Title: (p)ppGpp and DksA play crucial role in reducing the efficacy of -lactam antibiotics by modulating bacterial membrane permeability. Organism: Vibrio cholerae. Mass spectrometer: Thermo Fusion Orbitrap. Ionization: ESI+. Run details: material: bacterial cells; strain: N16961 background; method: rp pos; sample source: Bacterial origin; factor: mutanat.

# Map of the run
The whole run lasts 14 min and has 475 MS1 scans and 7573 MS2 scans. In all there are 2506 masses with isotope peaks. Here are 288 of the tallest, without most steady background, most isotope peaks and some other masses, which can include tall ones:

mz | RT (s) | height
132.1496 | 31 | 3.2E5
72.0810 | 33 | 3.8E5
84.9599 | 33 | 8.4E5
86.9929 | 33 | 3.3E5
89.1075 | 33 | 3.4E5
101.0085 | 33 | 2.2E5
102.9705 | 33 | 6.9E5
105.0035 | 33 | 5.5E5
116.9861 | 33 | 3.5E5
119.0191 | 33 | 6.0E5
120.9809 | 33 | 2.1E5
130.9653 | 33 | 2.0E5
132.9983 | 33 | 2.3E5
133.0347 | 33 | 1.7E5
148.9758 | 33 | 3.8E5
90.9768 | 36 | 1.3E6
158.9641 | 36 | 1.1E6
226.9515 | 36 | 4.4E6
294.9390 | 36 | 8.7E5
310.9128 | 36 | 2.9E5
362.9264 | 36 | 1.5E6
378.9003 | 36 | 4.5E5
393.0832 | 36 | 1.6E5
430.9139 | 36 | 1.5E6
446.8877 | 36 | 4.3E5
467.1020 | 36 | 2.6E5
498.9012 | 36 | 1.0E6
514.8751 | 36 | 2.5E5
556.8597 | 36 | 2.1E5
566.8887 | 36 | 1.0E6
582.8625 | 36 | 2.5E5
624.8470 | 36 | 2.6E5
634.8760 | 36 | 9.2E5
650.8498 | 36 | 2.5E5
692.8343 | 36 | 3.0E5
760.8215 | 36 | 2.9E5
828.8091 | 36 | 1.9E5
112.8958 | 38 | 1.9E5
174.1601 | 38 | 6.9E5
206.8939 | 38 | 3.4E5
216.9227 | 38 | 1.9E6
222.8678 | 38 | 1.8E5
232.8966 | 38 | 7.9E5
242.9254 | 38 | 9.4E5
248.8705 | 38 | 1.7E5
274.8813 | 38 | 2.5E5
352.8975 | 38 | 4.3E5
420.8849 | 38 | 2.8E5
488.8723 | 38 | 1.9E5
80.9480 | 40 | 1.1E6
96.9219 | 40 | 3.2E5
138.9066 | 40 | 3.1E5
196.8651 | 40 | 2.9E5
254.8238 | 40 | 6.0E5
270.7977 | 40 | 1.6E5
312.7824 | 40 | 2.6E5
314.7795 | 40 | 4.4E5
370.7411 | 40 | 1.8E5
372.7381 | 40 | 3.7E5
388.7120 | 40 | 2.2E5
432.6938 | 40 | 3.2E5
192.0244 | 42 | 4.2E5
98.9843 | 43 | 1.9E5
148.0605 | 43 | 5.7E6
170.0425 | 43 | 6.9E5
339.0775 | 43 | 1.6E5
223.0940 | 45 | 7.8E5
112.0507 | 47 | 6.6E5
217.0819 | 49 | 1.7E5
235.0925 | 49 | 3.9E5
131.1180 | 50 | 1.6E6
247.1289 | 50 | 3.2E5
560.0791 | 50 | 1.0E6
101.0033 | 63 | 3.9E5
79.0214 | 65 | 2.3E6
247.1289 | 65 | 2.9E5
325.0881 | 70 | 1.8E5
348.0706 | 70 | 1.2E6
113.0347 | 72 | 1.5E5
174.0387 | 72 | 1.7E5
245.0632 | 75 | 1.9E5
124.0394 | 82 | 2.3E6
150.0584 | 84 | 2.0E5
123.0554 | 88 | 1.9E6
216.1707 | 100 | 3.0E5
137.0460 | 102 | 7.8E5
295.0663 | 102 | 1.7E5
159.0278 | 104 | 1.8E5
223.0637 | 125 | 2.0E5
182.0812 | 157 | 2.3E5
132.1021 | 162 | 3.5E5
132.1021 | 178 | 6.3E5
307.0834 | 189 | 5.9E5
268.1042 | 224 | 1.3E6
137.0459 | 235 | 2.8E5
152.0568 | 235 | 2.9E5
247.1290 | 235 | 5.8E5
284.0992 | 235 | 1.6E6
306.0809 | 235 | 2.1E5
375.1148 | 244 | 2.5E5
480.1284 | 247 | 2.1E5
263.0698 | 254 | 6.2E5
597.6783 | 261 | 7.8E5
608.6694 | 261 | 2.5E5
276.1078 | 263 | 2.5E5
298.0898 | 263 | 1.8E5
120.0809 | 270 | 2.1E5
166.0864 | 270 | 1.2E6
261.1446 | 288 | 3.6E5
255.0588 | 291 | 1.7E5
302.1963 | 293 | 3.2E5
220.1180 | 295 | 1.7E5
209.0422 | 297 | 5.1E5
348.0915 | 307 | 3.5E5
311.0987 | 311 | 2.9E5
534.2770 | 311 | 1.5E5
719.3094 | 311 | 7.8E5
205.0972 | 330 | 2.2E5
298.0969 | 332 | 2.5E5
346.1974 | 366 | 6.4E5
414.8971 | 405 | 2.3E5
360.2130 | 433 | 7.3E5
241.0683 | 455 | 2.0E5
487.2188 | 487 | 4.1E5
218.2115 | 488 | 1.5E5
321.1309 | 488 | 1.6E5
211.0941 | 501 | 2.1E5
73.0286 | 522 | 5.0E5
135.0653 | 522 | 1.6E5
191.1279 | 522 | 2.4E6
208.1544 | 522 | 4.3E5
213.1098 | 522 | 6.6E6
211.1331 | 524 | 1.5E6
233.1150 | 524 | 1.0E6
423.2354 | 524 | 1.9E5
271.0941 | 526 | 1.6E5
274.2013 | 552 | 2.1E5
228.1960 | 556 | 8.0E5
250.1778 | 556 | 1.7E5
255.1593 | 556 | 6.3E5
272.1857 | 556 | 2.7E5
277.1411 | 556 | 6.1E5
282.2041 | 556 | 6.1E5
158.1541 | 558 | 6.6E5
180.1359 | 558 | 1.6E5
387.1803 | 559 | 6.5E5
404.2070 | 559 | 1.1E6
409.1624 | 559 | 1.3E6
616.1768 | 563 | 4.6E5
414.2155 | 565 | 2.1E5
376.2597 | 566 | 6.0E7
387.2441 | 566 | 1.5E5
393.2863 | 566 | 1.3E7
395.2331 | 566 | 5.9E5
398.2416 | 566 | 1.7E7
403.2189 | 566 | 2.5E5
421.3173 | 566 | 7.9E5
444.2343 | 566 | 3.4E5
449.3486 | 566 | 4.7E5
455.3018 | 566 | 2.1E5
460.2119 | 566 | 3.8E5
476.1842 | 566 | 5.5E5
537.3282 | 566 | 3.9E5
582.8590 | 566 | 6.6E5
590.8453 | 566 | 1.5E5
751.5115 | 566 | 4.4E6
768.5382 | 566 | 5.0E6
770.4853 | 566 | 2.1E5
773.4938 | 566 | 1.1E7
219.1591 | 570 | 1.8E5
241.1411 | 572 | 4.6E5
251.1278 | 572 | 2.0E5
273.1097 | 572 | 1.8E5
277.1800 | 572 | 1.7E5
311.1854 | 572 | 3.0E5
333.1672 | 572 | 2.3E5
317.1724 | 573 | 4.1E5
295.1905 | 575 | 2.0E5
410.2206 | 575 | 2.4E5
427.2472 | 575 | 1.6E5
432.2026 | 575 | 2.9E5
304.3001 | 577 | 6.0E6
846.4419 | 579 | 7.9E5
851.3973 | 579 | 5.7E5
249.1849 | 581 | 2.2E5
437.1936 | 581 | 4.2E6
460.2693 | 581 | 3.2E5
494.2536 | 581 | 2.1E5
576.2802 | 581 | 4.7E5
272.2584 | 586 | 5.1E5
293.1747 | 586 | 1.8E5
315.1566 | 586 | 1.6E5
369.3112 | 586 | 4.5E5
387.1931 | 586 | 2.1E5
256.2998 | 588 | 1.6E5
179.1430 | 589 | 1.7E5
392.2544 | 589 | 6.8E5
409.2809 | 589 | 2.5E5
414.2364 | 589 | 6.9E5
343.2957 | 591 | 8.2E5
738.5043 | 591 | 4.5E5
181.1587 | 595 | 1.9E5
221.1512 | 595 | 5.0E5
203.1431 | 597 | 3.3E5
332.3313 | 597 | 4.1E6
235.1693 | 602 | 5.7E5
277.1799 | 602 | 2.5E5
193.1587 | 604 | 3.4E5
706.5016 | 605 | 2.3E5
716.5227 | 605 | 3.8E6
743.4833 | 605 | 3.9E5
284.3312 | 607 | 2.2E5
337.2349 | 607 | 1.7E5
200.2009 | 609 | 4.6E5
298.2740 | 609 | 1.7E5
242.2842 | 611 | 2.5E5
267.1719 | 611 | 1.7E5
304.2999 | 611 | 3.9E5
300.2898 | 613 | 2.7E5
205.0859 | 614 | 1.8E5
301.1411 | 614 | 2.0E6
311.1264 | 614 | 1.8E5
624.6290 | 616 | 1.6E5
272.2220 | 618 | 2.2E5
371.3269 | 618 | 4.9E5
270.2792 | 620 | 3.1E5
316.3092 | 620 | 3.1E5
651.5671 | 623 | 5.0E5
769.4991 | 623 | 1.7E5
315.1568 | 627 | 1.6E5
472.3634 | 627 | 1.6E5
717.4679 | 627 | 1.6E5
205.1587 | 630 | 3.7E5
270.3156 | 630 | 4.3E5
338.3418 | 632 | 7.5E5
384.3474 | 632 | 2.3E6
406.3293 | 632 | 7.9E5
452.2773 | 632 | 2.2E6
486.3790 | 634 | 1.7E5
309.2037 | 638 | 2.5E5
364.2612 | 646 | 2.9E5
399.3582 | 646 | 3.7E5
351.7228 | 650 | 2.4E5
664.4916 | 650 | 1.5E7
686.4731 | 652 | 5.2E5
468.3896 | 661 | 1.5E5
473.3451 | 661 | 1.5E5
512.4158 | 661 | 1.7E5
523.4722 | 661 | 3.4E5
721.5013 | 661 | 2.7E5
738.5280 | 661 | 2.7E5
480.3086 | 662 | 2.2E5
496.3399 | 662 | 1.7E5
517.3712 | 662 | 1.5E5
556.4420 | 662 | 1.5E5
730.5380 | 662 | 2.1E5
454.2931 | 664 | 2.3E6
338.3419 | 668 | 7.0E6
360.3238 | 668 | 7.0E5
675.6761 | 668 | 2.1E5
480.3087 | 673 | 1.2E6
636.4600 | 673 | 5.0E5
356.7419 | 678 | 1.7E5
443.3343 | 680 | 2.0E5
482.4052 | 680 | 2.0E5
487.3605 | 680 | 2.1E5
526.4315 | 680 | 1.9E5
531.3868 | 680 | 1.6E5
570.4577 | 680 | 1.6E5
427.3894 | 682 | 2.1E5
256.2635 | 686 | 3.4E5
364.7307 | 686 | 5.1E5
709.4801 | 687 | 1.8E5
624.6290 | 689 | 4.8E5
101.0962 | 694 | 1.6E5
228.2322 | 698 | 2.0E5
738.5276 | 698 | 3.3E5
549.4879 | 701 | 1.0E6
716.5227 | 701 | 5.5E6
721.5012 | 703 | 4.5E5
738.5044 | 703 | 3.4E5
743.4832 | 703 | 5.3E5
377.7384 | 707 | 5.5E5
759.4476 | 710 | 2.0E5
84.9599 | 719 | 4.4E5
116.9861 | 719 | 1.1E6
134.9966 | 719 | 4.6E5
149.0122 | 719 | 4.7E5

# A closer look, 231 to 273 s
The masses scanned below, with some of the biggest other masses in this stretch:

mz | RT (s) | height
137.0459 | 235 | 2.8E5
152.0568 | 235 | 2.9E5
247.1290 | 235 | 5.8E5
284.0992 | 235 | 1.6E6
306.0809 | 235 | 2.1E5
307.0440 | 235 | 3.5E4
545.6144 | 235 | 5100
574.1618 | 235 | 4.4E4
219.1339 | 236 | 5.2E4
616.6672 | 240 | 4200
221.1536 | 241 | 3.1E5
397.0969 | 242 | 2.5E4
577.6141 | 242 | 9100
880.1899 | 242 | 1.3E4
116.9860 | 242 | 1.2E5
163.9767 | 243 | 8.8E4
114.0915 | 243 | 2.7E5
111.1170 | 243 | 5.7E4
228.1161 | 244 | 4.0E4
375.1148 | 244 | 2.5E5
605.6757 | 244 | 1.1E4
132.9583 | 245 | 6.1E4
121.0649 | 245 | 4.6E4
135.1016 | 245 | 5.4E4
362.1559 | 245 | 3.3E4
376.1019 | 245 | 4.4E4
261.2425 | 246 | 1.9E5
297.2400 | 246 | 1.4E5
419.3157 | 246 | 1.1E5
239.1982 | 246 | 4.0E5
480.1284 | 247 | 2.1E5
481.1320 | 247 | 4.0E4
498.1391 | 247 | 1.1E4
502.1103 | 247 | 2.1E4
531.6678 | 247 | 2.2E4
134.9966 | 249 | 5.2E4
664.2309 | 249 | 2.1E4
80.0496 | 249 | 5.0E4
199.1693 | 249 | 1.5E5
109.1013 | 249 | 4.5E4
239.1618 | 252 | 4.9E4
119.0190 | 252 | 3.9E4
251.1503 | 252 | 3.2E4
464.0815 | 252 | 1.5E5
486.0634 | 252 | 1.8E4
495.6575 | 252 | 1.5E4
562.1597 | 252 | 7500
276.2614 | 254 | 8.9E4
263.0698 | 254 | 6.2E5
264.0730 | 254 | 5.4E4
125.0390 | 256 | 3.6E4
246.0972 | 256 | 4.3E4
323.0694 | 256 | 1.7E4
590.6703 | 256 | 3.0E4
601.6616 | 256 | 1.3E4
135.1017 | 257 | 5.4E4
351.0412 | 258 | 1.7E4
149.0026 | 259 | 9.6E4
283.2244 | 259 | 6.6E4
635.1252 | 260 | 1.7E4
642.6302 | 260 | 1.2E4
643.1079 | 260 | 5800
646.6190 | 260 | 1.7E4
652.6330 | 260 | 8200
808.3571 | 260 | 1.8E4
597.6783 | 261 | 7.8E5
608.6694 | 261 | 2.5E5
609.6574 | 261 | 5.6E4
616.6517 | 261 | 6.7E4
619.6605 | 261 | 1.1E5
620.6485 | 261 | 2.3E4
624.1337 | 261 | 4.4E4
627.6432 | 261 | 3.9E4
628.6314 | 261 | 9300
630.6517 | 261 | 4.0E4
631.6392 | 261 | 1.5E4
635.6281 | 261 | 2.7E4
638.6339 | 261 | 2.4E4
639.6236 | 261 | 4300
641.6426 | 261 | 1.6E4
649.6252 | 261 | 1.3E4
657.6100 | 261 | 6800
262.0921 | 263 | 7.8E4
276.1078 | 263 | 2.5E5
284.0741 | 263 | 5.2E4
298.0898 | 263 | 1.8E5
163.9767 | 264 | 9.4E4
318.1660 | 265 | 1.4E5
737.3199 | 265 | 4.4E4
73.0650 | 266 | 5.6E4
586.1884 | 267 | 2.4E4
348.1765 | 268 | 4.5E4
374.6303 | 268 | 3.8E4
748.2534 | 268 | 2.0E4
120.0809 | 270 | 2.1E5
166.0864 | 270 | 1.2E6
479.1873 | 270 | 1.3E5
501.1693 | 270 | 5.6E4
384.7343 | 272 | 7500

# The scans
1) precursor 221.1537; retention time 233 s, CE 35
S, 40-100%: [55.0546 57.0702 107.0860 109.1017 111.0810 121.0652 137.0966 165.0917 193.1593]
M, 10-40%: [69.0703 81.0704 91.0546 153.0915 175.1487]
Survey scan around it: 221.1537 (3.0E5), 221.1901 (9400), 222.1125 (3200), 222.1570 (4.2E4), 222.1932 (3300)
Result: Composition C14H21O2+; not identified further. Confidence 1.00.
Peaks:
  193.1593 = C13H21O+ (CO lost)
  175.1487 = C13H19+ (CH2O2 lost)
  165.0917 = C10H13O2+ (C4H8 lost)
  153.0915 = C9H13O2+ (C5H8 lost)
  137.0966 = C9H13O+ (C5H8O lost)
  121.0652 = C8H9O+
  111.0810 = C7H11O+
  109.1017 = C8H13+
  107.0860 = C8H11+
  91.0546 = C7H7+
  81.0704 = C6H9+
  69.0703 = C5H9+
  57.0702 = C4H9+
  55.0546 = C4H7+

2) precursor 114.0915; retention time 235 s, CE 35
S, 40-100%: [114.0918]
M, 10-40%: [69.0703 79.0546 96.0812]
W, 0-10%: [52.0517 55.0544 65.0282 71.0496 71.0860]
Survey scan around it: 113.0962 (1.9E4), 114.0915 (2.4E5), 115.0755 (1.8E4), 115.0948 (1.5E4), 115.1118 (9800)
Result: Composition C6H12NO+; not identified further. Confidence 1.00.
Peaks:
  114.0918 = C6H12NO+ precursor
  96.0812 = C6H10N+ (H2O lost)
  79.0546 = C6H7+ (H2O + NH3 lost)
  71.0860 = C5H11+ (HNCO lost)
  71.0496 = C4H7O+ (C2H5N lost)
  69.0703 = C5H9+ (CH3NO lost)
  55.0544 = C4H7+ (C2H5NO lost)

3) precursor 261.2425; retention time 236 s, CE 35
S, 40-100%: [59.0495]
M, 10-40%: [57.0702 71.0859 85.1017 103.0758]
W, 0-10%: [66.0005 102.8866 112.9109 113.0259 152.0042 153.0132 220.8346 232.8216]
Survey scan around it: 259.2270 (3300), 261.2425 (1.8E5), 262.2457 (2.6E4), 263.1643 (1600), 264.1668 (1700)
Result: C15H33O3+; most likely C15H32O3 as [M+H]+. No structure assigned. Confidence 0.96. Class: Organooxygen compounds.
Ranked candidates for C15H32O3 [M+H]+:
  1-[2-(2-methoxyethoxy)ethoxy]decane, CCCCCCCCCCOCCOCCOC 45%
  something else 55%
Peaks:
  103.0758 = C5H11O2+
  85.1017 = C6H13+
  71.0859 = C5H11+
  59.0495 = C3H7O+
  57.0702 = C4H9+

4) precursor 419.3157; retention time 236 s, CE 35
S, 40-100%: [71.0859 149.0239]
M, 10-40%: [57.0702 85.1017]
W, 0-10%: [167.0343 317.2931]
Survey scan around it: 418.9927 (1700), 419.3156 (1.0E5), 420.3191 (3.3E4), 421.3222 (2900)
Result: Formula only (level 4): C26H42O4, [M+H]+.
Peaks:
  167.0343 = C8H7O4+
  149.0239 = C8H5O3+
  85.1017 = C6H13+
  71.0859 = C5H11+
  57.0702 = C4H9+

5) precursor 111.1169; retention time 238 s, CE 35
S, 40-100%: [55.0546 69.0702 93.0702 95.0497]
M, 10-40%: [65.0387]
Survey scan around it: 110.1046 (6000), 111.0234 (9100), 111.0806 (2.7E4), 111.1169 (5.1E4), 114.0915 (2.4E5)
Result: Composition C8H15+; not identified further. Confidence 0.99.
Peaks:
  69.0702 = C5H9+ (C3H6 lost)
  55.0546 = C4H7+ (C4H8 lost)

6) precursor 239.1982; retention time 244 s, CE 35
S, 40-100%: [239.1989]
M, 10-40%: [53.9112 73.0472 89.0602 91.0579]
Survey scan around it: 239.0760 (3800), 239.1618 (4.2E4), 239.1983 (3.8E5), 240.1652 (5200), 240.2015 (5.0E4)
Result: Likely siloxane background ion. This scan alone may not settle the call. Confidence 0.93.

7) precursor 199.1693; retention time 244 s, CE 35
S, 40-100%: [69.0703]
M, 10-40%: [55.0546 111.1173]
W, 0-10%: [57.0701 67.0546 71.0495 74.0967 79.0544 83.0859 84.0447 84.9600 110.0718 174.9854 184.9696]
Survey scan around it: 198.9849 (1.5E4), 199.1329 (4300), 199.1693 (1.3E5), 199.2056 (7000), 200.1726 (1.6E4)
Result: C12H23O2+; most likely C12H22O2 as [M+H]+. No structure assigned. Confidence 0.87.
Peaks:
  111.1173 = C8H15+ (C4H8O2 lost)
  83.0859 = C6H11+
  69.0703 = C5H9+
  57.0701 = C4H9+
  55.0546 = C4H7+

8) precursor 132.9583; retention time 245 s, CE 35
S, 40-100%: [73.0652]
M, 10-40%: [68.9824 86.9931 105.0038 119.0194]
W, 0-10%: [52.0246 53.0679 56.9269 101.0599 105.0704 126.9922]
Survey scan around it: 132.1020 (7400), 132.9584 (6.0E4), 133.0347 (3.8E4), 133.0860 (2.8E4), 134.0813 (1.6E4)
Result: No confident match or formula. The spectrum may be mixed.

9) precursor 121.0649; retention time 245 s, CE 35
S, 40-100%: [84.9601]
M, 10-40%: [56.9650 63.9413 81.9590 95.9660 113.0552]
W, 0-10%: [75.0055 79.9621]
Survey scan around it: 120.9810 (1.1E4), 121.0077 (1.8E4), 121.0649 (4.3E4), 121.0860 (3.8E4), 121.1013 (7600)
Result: Ion formula probably C8H9O+. May be an in-source fragment. Some main peaks are unassigned, so the spectrum may be mixed. The spectrum may be mixed.

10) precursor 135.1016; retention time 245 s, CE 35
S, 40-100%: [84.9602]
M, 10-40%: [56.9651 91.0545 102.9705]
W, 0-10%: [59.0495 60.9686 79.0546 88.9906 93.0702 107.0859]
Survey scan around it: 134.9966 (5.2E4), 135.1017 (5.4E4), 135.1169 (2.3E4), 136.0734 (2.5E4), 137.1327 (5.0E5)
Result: Ion formula probably C6H15O3+. Some main peaks are unassigned, so the spectrum may be mixed. The spectrum may be mixed.

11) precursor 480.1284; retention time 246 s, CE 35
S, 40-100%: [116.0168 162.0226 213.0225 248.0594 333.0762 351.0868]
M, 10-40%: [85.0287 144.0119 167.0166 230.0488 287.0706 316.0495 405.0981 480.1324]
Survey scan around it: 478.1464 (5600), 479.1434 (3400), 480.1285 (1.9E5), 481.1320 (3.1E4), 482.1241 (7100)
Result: C17H26N3O11S+; most likely C17H25N3O11S as [M+H]+. No structure assigned. Confidence 0.92. Class: Carboxylic acids and derivatives.
Peaks:
  480.1324 = C17H26N3O11S+ precursor
  405.0981 = C15H21N2O9S+ (C2H5NO2 lost)
  351.0868 = C12H19N2O8S+
  333.0762 = C12H17N2O7S+
  316.0495 = C12H14NO7S+
  287.0706 = C11H15N2O5S+
  248.0594 = C9H14NO5S+
  230.0488 = C9H12NO4S+
  213.0225 = C9H9O4S+
  167.0166 = C8H7O2S+
  162.0226 = C5H8NO3S+
  144.0119 = C5H6NO2S+
  116.0168 = C4H6NOS+
  85.0287 = C4H5O2+

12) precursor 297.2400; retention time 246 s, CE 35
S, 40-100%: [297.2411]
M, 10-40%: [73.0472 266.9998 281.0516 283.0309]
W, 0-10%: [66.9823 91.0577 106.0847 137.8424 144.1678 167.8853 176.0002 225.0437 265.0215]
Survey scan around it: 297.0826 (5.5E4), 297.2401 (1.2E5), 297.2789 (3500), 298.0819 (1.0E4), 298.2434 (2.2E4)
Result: Composition C16H34NaO3+; not identified further. Another ion of the same compound would help confirm this.

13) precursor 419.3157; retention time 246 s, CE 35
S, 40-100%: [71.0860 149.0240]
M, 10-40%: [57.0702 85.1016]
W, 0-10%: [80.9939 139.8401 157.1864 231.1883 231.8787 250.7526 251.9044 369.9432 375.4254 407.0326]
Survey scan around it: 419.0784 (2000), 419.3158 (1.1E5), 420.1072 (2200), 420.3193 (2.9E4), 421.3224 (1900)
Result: Formula candidates: C26H43O4+, score 0.85. If right, neutral C26H42O4, [M+H]+. Assuming C26H43O4+: assigned ions: 149.0240 C8H5O3+, 85.1016 C6H13+, 71.0860 C5H11+, 57.0702 C4H9+.

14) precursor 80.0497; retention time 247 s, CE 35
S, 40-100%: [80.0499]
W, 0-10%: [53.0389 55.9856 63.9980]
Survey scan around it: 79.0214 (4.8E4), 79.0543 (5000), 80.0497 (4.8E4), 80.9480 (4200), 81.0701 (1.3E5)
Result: Composition C5H6N+; not identified further.

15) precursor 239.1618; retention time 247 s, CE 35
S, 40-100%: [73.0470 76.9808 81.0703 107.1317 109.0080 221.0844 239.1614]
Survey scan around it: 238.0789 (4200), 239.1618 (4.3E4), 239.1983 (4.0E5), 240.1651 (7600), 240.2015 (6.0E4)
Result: Likely siloxane background ion. This scan alone may not settle the call. Confidence 0.93. The spectrum may be mixed.

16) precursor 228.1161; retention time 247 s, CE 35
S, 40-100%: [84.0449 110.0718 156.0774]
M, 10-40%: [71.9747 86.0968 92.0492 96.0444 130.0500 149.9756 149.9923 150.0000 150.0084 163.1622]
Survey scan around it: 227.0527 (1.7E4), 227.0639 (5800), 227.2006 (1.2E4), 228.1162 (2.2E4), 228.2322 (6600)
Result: Small ions: 110.0718 C5H8N3+, 96.0444 C5H6NO+, 86.0968 C5H12N+, 84.0449 C4H6NO+.

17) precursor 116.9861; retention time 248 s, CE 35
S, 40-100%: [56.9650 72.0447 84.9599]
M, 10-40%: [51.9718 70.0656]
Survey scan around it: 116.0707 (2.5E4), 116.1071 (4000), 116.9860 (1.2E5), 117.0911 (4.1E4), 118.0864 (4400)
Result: Likely inorganic or metal-containing ion. This scan alone may not settle the call. Confidence 0.78.

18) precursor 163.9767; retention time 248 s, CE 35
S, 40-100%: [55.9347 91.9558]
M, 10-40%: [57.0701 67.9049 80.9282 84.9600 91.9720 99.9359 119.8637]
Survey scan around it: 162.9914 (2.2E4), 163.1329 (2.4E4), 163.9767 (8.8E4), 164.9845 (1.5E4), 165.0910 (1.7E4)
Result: Likely inorganic or metal-containing ion. Confidence 0.80.

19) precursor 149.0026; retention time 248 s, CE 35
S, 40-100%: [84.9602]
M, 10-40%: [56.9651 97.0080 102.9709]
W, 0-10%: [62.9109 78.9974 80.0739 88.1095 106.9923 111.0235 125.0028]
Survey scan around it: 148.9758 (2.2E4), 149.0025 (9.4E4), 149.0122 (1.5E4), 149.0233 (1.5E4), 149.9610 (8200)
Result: Probably not a sample metabolite as such: calcium adduct ion, CaC5H5N2O+. Confidence 0.70.

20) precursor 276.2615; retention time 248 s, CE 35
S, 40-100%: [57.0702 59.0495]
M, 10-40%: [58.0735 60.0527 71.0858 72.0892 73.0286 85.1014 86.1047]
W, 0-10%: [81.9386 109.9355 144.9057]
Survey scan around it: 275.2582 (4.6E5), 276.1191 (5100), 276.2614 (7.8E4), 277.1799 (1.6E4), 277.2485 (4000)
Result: C16H35O3+; most likely C16H34O3 as [M+H]+. No structure assigned. The selected precursor is its M+1 isotope peak. Confidence 0.92.

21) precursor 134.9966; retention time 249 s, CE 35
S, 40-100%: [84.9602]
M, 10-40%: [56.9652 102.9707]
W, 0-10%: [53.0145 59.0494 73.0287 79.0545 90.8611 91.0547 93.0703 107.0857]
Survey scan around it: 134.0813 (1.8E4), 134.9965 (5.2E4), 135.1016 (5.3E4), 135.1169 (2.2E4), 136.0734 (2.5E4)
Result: Likely inorganic or metal-containing ion. Confidence 0.80. The spectrum may be mixed.

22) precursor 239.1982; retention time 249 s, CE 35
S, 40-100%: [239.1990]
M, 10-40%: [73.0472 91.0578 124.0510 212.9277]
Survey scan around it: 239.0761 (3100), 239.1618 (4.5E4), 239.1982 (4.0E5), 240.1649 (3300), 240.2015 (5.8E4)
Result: Likely siloxane background ion. This scan alone may not settle the call. Confidence 0.93.

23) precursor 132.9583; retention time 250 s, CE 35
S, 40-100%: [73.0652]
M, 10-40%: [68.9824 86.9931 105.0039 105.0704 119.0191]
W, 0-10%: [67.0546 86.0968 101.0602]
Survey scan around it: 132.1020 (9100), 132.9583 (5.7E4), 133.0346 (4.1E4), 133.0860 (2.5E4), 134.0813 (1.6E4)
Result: No annotation. The spectrum may be mixed.

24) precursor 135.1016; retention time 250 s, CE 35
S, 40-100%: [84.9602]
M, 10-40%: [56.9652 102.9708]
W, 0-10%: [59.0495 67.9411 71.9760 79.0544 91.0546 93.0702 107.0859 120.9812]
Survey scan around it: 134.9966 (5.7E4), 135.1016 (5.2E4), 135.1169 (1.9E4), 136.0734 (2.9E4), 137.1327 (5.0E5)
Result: Ion formula probably C6H15O3+. Some main peaks are unassigned, so the spectrum may be mixed. The spectrum may be mixed.

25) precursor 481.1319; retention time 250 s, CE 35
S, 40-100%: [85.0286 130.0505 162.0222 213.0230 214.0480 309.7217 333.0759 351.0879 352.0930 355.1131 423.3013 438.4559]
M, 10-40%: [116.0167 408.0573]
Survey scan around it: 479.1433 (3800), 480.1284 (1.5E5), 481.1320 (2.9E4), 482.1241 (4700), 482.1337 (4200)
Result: C17H26N3O11S+; most likely C17H25N3O11S as [M+H]+. No structure assigned. Confidence 0.87. Class: Carboxylic acids and derivatives. The selected precursor is its M+1 isotope peak.

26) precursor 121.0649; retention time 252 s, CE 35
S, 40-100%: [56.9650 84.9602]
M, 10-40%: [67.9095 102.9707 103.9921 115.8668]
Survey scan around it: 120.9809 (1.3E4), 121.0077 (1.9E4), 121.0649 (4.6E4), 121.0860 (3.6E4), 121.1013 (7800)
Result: Ion formula probably C8H9O+. May be an in-source fragment. Some main peaks are unassigned, so the spectrum may be mixed. The spectrum may be mixed.

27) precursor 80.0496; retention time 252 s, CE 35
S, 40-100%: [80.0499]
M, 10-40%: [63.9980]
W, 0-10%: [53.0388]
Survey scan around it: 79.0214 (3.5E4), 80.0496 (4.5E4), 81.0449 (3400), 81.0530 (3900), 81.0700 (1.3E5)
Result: Ion formula probably C5H6N+.

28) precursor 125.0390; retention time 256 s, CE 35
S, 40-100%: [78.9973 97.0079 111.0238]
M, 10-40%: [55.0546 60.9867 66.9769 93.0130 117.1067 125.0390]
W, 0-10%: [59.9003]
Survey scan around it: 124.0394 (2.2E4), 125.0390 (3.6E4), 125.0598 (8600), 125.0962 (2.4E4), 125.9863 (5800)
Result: Probably not a sample metabolite as such: aluminium adduct ion, AlC2H10O4+. Confidence 0.86. The spectrum may be mixed.

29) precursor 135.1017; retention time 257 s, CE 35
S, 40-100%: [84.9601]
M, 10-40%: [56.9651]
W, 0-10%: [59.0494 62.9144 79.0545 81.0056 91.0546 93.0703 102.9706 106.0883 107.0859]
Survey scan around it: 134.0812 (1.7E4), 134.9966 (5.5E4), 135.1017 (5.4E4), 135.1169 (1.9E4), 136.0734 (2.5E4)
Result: Ion formula probably C6H15O3+. Some main peaks are unassigned, so the spectrum may be mixed. The spectrum may be mixed.

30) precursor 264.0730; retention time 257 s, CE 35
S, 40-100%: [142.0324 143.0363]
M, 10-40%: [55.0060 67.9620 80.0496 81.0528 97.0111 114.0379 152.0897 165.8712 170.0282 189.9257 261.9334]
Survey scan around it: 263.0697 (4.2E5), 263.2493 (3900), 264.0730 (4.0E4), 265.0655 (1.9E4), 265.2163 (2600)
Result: Composition C9H15N2O5S+; not identified further. Confidence 0.96. Class: Carboxylic acids and derivatives. The selected precursor is its M+1 isotope peak.

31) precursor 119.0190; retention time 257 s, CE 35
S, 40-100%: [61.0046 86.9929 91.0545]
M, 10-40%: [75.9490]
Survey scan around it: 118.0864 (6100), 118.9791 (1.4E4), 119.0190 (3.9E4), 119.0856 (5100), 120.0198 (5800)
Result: Probably not a sample metabolite as such: magnesium adduct ion, MgC2H7O4+. This scan alone may not settle the call. Confidence 0.73.

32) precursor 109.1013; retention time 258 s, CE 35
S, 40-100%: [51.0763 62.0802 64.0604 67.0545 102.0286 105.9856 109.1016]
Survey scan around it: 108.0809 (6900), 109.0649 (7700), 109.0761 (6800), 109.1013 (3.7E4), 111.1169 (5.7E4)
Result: Composition C8H13+; not identified further. This scan alone may not settle the call.

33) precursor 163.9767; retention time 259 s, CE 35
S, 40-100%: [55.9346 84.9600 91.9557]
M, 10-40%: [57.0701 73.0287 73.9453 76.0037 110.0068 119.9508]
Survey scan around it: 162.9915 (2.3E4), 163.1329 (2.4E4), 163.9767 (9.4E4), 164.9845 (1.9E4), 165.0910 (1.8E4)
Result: Likely inorganic or metal-containing ion. Confidence 0.80.

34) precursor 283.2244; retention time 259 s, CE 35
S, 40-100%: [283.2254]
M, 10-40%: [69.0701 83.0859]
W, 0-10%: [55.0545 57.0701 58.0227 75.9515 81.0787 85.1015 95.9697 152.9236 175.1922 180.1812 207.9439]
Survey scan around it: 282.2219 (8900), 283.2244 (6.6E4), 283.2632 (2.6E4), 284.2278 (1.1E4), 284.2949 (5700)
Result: Composition C15H32NaO3+; not identified further. Another ion of the same compound would help confirm this.

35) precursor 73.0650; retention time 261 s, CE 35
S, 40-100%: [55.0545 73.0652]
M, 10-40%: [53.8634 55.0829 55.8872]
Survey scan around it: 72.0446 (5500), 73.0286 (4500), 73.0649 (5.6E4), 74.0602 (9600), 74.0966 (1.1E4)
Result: Composition C4H9O+; not identified further. Confidence 0.99.
Ranked candidates for C4H8O [M+H]+:
  2-methylpropanal, CC(C)C=O 14%
  Butanone, CCC(C)=O 7%
  Butanal, CCCC=O 4%
  something else 75%
Peaks:
  73.0652 = C4H9O+ precursor
  55.0545 = C4H7+ (H2O lost)

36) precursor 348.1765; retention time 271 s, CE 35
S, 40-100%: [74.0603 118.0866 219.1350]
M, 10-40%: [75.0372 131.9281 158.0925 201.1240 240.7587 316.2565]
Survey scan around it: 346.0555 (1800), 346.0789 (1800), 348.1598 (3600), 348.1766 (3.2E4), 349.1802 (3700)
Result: Composition C14H26N3O7+; not identified further. Confidence 0.93.
Ranked candidates for C14H25N3O7 [M+H]+:
  Glu-Thr-Val, CC(C)C(NC(=O)C(NC(=O)C(N)CCC(=O)O)C(C)O)C(=O)O 8%
  CC(C)C(NC(=O)C(NC(=O)CCC(N)C(=O)O)C(C)O)C(=O)O (in silico) 6%
  something else 86%
Peaks:
  219.1350 = C9H19N2O4+
  201.1240 = C9H17N2O3+
  158.0925 = C6H12N3O2+
  118.0866 = C5H12NO2+
  74.0603 = C3H8NO+

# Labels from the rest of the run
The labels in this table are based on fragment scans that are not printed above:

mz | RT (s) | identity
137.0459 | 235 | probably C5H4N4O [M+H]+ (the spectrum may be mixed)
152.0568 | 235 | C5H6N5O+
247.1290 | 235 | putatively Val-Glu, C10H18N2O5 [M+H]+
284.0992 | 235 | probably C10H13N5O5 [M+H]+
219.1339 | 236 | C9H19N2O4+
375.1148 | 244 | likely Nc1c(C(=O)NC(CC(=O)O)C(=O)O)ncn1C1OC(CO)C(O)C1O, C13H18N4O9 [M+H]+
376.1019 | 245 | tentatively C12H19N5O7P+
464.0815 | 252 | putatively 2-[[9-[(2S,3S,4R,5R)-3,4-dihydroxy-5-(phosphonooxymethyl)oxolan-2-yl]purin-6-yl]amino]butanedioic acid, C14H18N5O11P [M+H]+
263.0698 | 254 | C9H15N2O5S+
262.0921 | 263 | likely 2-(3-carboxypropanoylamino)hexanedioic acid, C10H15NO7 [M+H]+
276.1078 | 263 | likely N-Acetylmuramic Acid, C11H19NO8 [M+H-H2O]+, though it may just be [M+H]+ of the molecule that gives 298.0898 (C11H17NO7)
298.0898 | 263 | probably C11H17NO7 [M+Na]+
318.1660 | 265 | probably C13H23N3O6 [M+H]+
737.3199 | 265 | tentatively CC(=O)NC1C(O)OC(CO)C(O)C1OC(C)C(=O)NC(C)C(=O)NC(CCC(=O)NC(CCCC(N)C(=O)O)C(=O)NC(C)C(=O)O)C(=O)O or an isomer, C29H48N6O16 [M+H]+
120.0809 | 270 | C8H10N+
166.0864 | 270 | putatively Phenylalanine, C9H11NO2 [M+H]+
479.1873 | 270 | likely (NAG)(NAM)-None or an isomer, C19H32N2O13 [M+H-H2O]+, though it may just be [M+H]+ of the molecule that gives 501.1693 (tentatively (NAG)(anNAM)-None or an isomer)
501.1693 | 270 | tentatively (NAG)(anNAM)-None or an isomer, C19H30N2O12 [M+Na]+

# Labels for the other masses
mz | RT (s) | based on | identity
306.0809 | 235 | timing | probably [M+Na]+ of the molecule that gives 284.0992 (C10H13N5O5)
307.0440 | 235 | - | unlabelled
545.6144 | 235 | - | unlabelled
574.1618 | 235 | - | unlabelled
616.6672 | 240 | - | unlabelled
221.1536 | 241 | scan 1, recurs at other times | C14H21O2+ (perhaps background, or a peak's tail)
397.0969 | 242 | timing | probably [M+Na]+ of the molecule that gives 375.1148 (C13H18N4O9)
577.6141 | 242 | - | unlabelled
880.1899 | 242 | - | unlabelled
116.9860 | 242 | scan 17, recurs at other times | probably an inorganic or metal-containing ion (perhaps background, or a peak's tail)
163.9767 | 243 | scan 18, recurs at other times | probably an inorganic or metal-containing ion (perhaps background, or a peak's tail)
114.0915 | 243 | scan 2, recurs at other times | C6H12NO+ (perhaps background, or a peak's tail)
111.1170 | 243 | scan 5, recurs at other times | C8H15+ (perhaps background, or a peak's tail)
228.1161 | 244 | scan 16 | unlabelled
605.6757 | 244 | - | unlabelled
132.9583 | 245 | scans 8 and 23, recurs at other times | unlabelled (perhaps background, or a peak's tail)
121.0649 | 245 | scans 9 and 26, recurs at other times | tentatively C8H9O+ (the spectrum may be mixed) (perhaps background, or a peak's tail)
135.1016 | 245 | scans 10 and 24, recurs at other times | tentatively C6H15O3+ (the spectrum may be mixed) (perhaps background, or a peak's tail)
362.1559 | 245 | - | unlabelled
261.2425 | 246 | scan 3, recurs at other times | probably C15H32O3 [M+H]+ (perhaps background, or a peak's tail)
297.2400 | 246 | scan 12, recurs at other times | probably C16H34NaO3+ (perhaps background, or a peak's tail)
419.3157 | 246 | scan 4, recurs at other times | probably C26H42O4 [M+H]+ (perhaps background, or a peak's tail)
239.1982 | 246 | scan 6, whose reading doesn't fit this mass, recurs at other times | unlabelled (perhaps background, or a peak's tail)
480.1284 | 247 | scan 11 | probably C17H25N3O11S [M+H]+
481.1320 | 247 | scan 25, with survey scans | probably an isotope peak of 480.1284
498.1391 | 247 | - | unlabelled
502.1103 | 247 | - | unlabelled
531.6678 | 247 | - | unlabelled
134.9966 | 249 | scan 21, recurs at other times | probably an inorganic or metal-containing ion (perhaps background, or a peak's tail)
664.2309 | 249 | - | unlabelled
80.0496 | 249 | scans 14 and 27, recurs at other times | probably C5H6N+ (perhaps background, or a peak's tail)
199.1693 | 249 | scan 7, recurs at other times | probably C12H22O2 [M+H]+ (perhaps background, or a peak's tail)
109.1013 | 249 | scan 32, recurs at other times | probably C8H13+ (perhaps background, or a peak's tail)
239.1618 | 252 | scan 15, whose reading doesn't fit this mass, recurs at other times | unlabelled (perhaps background, or a peak's tail)
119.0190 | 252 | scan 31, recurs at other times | probably a magnesium adduct ion (perhaps background, or a peak's tail)
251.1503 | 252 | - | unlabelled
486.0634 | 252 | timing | probably [M+Na]+ of the molecule that gives 464.0815 (C14H18N5O11P)
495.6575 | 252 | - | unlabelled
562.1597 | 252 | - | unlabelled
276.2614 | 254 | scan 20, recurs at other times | perhaps an isotope peak of C16H35O3+ (perhaps background, or a peak's tail)
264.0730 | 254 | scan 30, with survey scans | probably an isotope peak of 263.0698
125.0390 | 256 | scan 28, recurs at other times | probably an aluminium adduct ion (perhaps background, or a peak's tail)
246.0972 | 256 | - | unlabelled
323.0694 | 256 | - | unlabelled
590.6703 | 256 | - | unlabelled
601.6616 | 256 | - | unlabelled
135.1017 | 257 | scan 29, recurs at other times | tentatively C6H15O3+ (the spectrum may be mixed) (perhaps background, or a peak's tail)
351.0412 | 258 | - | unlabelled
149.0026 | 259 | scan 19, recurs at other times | probably a calcium adduct ion (perhaps background, or a peak's tail)
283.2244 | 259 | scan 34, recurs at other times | probably C15H32NaO3+ (perhaps background, or a peak's tail)
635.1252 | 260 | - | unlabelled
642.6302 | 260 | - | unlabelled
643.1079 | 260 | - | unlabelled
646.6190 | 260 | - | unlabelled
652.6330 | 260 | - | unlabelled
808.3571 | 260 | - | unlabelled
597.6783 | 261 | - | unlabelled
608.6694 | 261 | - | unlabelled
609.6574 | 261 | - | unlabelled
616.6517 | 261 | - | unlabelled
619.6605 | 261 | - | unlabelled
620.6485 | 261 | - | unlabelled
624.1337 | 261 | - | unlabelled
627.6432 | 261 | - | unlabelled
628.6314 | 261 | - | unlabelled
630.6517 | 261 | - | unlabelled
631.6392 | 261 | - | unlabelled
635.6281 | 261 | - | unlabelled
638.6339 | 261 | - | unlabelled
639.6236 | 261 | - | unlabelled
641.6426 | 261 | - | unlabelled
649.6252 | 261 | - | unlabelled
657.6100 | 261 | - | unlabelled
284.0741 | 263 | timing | probably [M+Na]+ of the molecule that gives 262.0921 (likely 2-(3-carboxypropanoylamino)hexanedioic acid)
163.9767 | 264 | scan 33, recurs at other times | probably an inorganic or metal-containing ion (perhaps background, or a peak's tail)
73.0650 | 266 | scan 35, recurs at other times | C4H9O+ (perhaps background, or a peak's tail)
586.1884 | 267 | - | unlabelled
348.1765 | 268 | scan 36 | C14H26N3O7+
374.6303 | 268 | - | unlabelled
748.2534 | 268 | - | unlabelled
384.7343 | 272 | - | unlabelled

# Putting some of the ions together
- At 235 s, 2 masses probably come from one molecule, C10H13N5O5: 284.0992 [M+H]+ and 306.0809 [M+Na]+.
- At 244 s, 2 masses probably come from one molecule, likely Nc1c(C(=O)NC(CC(=O)O)C(=O)O)ncn1C1OC(CO)C(O)C1O (C13H18N4O9): 375.1148 [M+H]+ and 397.0969 [M+Na]+.
- At 252 s, 2 masses probably come from one molecule, putatively 2-[[9-[(2S,3S,4R,5R)-3,4-dihydroxy-5-(phosphonooxymethyl)oxolan-2-yl]purin-6-yl]amino]butanedioic acid (C14H18N5O11P): 464.0815 [M+H]+ and 486.0634 [M+Na]+.
- At 263 s, 2 masses probably come from one molecule, likely 2-(3-carboxypropanoylamino)hexanedioic acid (C10H15NO7): 262.0921 [M+H]+ and 284.0741 [M+Na]+.